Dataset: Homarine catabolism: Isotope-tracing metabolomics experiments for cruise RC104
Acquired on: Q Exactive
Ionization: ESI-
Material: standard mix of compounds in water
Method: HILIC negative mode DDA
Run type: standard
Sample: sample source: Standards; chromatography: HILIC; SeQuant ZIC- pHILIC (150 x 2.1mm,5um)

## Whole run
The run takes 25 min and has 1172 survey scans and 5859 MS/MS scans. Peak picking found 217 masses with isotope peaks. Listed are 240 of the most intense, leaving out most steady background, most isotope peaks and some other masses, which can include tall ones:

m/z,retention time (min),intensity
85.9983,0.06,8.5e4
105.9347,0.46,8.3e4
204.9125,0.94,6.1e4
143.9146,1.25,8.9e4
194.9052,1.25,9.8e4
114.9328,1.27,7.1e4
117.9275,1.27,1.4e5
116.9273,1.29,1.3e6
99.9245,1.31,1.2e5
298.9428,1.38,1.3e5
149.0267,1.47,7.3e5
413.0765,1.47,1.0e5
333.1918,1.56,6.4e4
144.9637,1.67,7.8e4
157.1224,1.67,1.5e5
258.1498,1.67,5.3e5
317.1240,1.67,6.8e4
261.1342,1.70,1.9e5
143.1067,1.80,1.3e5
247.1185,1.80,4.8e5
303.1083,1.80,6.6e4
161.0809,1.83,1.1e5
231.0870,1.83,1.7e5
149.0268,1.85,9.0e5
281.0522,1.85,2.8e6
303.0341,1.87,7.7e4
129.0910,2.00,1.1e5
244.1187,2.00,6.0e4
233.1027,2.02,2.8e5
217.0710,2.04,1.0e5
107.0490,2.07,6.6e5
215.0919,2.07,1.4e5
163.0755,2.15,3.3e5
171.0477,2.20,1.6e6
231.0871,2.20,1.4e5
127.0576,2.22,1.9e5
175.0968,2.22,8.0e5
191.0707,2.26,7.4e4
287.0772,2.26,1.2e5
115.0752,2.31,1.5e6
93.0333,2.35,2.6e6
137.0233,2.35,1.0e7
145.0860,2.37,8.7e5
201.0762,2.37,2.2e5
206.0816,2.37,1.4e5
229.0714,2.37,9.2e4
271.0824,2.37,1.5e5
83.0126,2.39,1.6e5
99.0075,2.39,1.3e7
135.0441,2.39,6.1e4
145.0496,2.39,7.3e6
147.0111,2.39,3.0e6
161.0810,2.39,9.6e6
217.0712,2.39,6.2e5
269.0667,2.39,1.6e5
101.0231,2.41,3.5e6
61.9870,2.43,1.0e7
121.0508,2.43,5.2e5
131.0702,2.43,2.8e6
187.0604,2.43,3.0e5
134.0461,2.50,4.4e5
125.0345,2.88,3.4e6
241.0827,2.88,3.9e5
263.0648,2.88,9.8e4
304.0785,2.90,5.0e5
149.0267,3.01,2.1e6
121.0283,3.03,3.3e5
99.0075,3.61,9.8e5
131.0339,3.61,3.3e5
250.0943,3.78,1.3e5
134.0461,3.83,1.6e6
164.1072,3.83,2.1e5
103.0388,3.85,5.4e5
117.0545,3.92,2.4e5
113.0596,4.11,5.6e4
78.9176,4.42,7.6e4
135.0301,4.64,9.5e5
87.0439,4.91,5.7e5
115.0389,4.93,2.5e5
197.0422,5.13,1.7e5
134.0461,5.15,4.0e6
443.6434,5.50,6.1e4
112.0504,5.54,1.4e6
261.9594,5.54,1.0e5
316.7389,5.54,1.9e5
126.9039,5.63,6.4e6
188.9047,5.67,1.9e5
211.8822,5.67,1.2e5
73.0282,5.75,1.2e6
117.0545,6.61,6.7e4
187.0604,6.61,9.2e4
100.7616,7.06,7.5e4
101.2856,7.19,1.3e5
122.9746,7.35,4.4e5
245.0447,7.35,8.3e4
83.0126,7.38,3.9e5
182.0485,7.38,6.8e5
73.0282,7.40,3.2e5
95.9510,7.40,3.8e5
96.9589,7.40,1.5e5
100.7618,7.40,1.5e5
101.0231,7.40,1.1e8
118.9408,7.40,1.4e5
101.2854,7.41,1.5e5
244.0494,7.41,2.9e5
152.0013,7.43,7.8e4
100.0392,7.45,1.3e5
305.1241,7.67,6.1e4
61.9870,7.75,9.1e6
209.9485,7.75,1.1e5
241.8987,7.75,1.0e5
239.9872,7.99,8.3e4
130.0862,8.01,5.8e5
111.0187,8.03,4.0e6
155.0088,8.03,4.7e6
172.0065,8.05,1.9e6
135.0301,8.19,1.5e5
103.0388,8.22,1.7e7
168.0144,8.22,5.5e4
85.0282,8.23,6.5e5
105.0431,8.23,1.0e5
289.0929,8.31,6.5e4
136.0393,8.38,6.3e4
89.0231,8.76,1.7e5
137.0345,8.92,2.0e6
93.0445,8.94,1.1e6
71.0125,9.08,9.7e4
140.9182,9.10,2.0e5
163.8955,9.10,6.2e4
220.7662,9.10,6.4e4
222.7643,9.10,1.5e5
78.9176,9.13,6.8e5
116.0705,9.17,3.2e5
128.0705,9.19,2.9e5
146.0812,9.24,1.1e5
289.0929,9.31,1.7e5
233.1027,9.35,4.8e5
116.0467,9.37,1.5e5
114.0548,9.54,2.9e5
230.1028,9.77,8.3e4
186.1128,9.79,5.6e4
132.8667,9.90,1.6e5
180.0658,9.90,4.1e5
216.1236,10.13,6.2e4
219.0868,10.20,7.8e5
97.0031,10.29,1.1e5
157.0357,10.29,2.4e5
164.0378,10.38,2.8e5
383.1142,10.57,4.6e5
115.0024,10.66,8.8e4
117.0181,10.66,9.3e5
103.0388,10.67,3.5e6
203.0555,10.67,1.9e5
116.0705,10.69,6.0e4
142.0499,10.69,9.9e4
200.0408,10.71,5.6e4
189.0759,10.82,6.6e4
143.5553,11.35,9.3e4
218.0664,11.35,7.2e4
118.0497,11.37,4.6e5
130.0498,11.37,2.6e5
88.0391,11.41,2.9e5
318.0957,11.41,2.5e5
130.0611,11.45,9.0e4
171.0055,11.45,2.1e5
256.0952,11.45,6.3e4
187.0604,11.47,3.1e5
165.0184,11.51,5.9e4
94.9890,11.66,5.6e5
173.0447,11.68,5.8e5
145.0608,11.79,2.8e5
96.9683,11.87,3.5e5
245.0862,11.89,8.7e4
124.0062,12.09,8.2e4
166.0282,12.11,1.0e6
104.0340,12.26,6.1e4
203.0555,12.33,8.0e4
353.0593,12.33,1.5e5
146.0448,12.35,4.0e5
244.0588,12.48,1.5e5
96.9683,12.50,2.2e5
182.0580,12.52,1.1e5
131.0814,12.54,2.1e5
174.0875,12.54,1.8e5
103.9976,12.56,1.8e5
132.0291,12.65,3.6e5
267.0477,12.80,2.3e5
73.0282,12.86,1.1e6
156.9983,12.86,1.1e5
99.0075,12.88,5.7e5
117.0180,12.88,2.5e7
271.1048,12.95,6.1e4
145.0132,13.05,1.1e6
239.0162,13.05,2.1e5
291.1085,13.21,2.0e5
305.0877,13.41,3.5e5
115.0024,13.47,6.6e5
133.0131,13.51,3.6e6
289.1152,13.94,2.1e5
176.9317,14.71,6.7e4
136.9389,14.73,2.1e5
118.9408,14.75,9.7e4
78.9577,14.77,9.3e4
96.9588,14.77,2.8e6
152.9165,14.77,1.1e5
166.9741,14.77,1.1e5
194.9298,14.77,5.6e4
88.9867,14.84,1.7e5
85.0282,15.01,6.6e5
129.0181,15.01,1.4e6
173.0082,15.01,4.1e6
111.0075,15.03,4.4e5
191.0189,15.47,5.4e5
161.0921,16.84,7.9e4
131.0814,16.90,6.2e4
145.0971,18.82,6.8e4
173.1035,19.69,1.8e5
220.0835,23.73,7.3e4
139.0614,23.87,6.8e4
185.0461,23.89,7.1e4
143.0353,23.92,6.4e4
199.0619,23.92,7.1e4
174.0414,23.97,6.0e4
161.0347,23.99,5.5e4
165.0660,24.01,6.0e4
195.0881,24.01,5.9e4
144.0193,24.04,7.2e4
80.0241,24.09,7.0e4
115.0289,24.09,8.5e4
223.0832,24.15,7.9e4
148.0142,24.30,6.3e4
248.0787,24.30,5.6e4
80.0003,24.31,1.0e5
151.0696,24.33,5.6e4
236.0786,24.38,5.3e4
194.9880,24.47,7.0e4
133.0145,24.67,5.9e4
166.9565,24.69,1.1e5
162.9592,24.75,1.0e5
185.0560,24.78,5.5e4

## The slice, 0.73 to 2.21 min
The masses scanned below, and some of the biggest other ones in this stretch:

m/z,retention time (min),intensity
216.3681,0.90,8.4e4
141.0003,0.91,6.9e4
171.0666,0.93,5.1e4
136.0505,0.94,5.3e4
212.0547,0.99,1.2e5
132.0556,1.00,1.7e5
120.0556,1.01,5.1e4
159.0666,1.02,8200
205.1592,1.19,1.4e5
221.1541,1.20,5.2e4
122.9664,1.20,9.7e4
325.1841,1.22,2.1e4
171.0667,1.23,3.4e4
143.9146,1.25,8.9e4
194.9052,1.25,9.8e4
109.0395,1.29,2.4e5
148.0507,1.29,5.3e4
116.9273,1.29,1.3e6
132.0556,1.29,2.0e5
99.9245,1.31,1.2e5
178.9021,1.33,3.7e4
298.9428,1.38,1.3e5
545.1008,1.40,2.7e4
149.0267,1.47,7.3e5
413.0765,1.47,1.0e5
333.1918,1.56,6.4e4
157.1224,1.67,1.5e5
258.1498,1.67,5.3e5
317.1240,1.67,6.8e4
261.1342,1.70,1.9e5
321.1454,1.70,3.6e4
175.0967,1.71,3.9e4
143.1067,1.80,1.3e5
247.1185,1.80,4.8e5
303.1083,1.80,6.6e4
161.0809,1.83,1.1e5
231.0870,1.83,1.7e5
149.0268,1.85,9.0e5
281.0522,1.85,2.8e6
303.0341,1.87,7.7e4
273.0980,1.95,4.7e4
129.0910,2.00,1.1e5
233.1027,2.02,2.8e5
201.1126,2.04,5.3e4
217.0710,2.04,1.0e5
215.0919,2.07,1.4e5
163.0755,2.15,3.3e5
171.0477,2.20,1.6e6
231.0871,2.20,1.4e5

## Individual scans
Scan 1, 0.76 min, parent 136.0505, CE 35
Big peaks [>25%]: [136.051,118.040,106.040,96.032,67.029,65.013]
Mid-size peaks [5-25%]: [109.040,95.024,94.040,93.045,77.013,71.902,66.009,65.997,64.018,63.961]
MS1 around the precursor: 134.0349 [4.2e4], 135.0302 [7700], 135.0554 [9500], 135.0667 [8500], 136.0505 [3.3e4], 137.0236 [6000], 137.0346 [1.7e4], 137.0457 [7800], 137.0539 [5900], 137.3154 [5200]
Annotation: Formula only (level 4): C6H7N3O, [M-H]-.
Peak assignments: 64.018 C4H2N-; 65.013 C3HN2-; 65.997 C3NO-; 67.029 C3H3N2-; 77.013 C4HN2-; 93.045 C5H5N2-; 94.040 C4H4N3-; 95.024 C4H3N2O-; 96.032 C4H4N2O-•; 106.040 C5H4N3-; 109.040 C5H5N2O-; 118.040 C6H4N3-; 136.051 C6H6N3O- precursor

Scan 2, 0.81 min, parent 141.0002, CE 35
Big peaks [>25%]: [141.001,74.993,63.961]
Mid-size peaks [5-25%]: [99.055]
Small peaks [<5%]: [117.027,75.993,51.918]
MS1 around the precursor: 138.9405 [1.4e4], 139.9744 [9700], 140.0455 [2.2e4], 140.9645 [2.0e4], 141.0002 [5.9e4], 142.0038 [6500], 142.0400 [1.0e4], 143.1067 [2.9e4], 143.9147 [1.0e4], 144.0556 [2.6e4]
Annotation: Ion formula probably C6H5O2S-. A better scan would help confirm this. Much of the strong signal is not assigned to this ion.

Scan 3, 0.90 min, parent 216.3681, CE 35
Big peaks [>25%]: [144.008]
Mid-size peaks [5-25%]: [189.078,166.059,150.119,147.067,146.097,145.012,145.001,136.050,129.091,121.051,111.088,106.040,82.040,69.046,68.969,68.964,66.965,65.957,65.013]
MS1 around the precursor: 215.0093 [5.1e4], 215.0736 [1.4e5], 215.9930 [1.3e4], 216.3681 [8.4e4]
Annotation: Unknown.

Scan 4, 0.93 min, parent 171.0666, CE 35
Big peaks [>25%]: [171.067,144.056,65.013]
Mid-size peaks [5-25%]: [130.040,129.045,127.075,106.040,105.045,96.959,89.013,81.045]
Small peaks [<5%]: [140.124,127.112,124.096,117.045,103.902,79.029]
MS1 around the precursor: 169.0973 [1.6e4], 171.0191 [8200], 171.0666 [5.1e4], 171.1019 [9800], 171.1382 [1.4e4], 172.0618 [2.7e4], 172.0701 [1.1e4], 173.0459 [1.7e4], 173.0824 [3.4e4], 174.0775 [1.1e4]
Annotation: The ion is C9H7N4-. May be an in-source fragment. Estimated probability 0.98.
Peak assignments: 65.013 C3HN2-; 79.029 C4H3N2-; 105.045 C6H5N2-; 106.040 C5H4N3-; 117.045 C7H5N2-; 129.045 C8H5N2-; 130.040 C7H4N3-; 144.056 C8H6N3-; 171.067 C9H7N4- precursor

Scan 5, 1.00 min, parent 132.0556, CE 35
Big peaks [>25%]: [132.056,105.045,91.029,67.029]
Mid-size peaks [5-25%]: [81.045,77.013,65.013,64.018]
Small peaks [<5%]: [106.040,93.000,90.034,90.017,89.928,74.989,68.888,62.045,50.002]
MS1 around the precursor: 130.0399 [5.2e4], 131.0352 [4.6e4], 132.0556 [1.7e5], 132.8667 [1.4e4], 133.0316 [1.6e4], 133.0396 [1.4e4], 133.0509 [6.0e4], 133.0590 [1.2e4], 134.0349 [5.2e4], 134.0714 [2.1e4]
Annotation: Ion formula probably C7H6N3-. The call may need more than this one scan. Estimated probability 0.57.
Peak assignments: 50.002 C3N-; 64.018 C4H2N-; 65.013 C3HN2-; 67.029 C3H3N2-; 77.013 C4HN2-; 91.029 C5H3N2-; 105.045 C6H5N2-; 132.056 C7H6N3- precursor

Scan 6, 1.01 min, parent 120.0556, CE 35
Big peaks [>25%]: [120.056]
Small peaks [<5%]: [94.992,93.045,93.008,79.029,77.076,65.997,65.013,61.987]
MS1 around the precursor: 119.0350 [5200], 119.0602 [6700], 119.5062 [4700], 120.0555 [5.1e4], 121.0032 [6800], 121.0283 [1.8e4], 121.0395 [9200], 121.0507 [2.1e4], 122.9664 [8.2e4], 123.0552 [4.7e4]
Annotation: Precursor loses HCN to 93.045. Low-mass fragments fit 93.045 C5H5N2-, 79.029 C4H3N2-.

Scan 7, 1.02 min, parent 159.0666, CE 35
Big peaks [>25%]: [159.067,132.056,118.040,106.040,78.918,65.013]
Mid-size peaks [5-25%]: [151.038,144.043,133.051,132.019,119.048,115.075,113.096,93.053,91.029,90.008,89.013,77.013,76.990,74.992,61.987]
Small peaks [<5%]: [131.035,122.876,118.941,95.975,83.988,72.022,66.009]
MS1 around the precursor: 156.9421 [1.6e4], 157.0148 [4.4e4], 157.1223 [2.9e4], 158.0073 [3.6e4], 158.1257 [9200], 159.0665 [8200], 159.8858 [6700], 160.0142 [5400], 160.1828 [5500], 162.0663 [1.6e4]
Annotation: The ion is C8H7N4-. Estimated probability 0.91.
Peak assignments: 65.013 C3HN2-; 77.013 C4HN2-; 90.008 C4N3-; 91.029 C5H3N2-; 106.040 C5H4N3-; 118.040 C6H4N3-; 119.048 C6H5N3-•; 132.056 C7H6N3-; 133.051 C6H5N4-; 144.043 C7H4N4-•; 159.067 C8H7N4- precursor

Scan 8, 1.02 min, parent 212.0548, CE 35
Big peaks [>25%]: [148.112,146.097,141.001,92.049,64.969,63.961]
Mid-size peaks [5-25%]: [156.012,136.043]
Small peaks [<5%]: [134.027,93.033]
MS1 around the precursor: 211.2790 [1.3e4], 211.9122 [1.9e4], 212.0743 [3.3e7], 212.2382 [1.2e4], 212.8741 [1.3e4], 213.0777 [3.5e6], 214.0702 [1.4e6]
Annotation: Ion formula probably C9H10NO5-. The call may need more than this one scan. The spectrum may be mixed.

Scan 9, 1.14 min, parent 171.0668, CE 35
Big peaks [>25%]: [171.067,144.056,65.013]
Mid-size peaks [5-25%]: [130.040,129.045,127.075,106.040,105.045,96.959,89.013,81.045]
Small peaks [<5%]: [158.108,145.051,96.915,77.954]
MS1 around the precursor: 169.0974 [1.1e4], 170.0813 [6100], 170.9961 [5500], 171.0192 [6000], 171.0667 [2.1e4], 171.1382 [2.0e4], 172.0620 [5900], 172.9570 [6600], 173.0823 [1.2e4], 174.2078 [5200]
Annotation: The ion is C9H7N4-. May be an in-source fragment. Estimated probability 0.96.
Peak assignments: 65.013 C3HN2-; 105.045 C6H5N2-; 106.040 C5H4N3-; 129.045 C8H5N2-; 130.040 C7H4N3-; 144.056 C8H6N3-; 145.051 C7H5N4-; 171.067 C9H7N4- precursor

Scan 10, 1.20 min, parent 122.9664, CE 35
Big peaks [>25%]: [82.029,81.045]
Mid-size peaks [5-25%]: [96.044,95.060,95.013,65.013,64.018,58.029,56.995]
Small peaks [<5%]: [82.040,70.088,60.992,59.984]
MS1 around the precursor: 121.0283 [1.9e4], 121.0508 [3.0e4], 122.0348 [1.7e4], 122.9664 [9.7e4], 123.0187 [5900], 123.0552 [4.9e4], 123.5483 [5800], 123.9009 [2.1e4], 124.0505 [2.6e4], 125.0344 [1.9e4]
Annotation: No confident match or formula.

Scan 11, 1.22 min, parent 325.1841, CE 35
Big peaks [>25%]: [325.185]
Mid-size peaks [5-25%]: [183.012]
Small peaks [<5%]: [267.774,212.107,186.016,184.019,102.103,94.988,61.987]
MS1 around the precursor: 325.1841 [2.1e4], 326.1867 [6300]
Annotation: Low-mass fragments fit 102.103 C4H12N3-. Formula candidates: C18H29O3S- 0.09.

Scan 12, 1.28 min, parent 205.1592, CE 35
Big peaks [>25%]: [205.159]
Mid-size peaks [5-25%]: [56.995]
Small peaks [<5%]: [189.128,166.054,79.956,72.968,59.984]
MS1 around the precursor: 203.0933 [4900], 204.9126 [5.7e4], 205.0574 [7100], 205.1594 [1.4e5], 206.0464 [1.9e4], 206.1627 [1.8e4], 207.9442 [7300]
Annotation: Ion formula probably C14H21O-. May be an in-source fragment.

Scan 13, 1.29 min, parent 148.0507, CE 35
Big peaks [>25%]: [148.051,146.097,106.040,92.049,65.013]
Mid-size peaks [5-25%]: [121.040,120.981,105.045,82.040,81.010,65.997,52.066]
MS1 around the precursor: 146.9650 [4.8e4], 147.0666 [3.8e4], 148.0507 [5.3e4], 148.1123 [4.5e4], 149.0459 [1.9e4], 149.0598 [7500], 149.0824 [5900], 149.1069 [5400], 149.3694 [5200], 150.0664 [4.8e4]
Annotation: Precursor loses HCN to 121.040, C2H2O to 106.040, HNCO to 105.045. Low-mass fragments fit 105.045 C6H5N2-, 92.049 C6H6N-.

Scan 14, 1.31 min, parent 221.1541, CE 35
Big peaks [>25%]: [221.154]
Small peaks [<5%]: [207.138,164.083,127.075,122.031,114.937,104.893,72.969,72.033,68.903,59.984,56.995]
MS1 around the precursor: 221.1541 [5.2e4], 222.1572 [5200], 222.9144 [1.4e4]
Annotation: Ion formula probably C14H21O2-. A better scan would help confirm this.

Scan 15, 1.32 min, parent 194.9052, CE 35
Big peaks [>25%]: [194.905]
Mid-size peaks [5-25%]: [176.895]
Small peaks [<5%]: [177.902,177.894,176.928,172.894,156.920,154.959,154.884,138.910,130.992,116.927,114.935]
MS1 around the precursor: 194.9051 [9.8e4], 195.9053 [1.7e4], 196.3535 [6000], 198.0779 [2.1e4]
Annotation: Reads as inorganic or metal-containing ion. Estimated probability 0.80.

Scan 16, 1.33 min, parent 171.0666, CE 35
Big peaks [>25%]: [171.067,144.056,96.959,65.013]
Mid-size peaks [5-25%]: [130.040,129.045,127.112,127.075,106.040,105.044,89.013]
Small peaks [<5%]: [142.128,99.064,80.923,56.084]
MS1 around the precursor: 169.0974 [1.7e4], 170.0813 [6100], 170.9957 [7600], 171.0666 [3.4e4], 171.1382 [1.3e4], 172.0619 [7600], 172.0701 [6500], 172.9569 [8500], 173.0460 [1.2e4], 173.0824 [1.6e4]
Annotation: The ion is C9H7N4-. May be an in-source fragment. Estimated probability 0.97.
Peak assignments: 65.013 C3HN2-; 105.044 C6H5N2-; 106.040 C5H4N3-; 129.045 C8H5N2-; 130.040 C7H4N3-; 144.056 C8H6N3-; 171.067 C9H7N4- precursor

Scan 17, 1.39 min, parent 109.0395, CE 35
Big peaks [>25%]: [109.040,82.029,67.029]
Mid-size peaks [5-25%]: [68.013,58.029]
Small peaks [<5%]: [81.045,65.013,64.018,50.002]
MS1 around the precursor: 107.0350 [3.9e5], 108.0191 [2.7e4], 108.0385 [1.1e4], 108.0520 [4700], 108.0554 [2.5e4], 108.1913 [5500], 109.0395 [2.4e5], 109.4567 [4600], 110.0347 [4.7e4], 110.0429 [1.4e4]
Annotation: Precursor loses HCN to 82.029, C2H2O to 67.029. Low-mass fragments fit 82.029 C4H4NO-, 68.013 C3H2NO-, 67.029 C3H3N2-.

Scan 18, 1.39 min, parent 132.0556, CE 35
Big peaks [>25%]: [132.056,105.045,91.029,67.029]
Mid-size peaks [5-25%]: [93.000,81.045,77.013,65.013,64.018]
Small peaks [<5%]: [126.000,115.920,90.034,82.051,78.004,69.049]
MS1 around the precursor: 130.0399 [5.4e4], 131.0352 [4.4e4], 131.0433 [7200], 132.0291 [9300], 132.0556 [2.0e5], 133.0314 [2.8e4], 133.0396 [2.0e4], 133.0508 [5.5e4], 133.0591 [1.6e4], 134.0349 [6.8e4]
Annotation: Ion formula probably C7H6N3-. The call may need more than this one scan. Estimated probability 0.67.
Peak assignments: 64.018 C4H2N-; 65.013 C3HN2-; 67.029 C3H3N2-; 77.013 C4HN2-; 91.029 C5H3N2-; 105.045 C6H5N2-; 132.056 C7H6N3- precursor

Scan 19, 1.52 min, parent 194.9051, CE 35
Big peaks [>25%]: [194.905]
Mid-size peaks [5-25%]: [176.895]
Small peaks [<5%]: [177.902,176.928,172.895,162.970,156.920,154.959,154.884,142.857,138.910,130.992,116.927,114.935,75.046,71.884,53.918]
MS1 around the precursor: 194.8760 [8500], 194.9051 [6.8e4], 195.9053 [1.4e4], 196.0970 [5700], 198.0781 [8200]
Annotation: Reads as inorganic or metal-containing ion. Estimated probability 0.80.

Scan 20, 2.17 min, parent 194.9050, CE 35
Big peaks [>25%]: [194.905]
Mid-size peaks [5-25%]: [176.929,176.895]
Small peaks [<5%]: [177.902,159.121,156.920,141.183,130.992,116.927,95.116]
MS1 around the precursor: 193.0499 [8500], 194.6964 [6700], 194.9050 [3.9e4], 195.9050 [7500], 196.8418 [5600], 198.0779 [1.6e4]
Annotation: Reads as inorganic or metal-containing ion. Estimated probability 0.80.

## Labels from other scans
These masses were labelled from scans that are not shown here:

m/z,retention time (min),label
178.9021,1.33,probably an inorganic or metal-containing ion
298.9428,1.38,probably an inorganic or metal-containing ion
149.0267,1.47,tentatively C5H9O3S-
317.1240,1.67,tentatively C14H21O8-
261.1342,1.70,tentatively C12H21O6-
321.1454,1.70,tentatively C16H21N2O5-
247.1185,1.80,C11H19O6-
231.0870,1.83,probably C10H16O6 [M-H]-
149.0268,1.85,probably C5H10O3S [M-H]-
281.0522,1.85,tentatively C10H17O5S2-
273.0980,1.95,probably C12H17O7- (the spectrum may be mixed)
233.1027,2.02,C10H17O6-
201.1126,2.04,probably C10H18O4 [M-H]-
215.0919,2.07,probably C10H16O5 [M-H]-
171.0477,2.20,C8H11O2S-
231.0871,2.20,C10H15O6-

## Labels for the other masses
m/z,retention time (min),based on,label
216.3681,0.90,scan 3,unassigned
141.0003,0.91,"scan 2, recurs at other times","tentatively C6H5O2S- (the spectrum may be mixed) (perhaps background, or a peak's tail)"
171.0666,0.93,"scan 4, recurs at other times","probably C9H7N4- (perhaps background, or a peak's tail)"
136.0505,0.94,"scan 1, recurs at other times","probably C6H7N3O [M-H]- (perhaps background, or a peak's tail)"
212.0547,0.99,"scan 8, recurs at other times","tentatively C9H10NO5- (the spectrum may be mixed) (perhaps background, or a peak's tail)"
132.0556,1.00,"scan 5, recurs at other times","tentatively C7H6N3- (perhaps background, or a peak's tail)"
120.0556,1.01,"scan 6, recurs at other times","unassigned (perhaps background, or a peak's tail)"
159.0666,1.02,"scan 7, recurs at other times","C8H7N4- (perhaps background, or a peak's tail)"
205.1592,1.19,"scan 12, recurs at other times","tentatively C14H21O- (perhaps background, or a peak's tail)"
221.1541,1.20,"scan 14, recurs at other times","tentatively C14H21O2- (perhaps background, or a peak's tail)"
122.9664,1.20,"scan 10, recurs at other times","unassigned (perhaps background, or a peak's tail)"
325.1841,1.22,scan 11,unassigned
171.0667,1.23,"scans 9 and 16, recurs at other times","probably C9H7N4- (perhaps background, or a peak's tail)"
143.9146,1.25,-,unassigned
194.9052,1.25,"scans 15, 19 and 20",probably an inorganic or metal-containing ion
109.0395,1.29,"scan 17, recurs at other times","unassigned (perhaps background, or a peak's tail)"
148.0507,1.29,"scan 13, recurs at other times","unassigned (perhaps background, or a peak's tail)"
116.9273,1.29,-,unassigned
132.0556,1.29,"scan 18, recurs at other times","tentatively C7H6N3- (perhaps background, or a peak's tail)"
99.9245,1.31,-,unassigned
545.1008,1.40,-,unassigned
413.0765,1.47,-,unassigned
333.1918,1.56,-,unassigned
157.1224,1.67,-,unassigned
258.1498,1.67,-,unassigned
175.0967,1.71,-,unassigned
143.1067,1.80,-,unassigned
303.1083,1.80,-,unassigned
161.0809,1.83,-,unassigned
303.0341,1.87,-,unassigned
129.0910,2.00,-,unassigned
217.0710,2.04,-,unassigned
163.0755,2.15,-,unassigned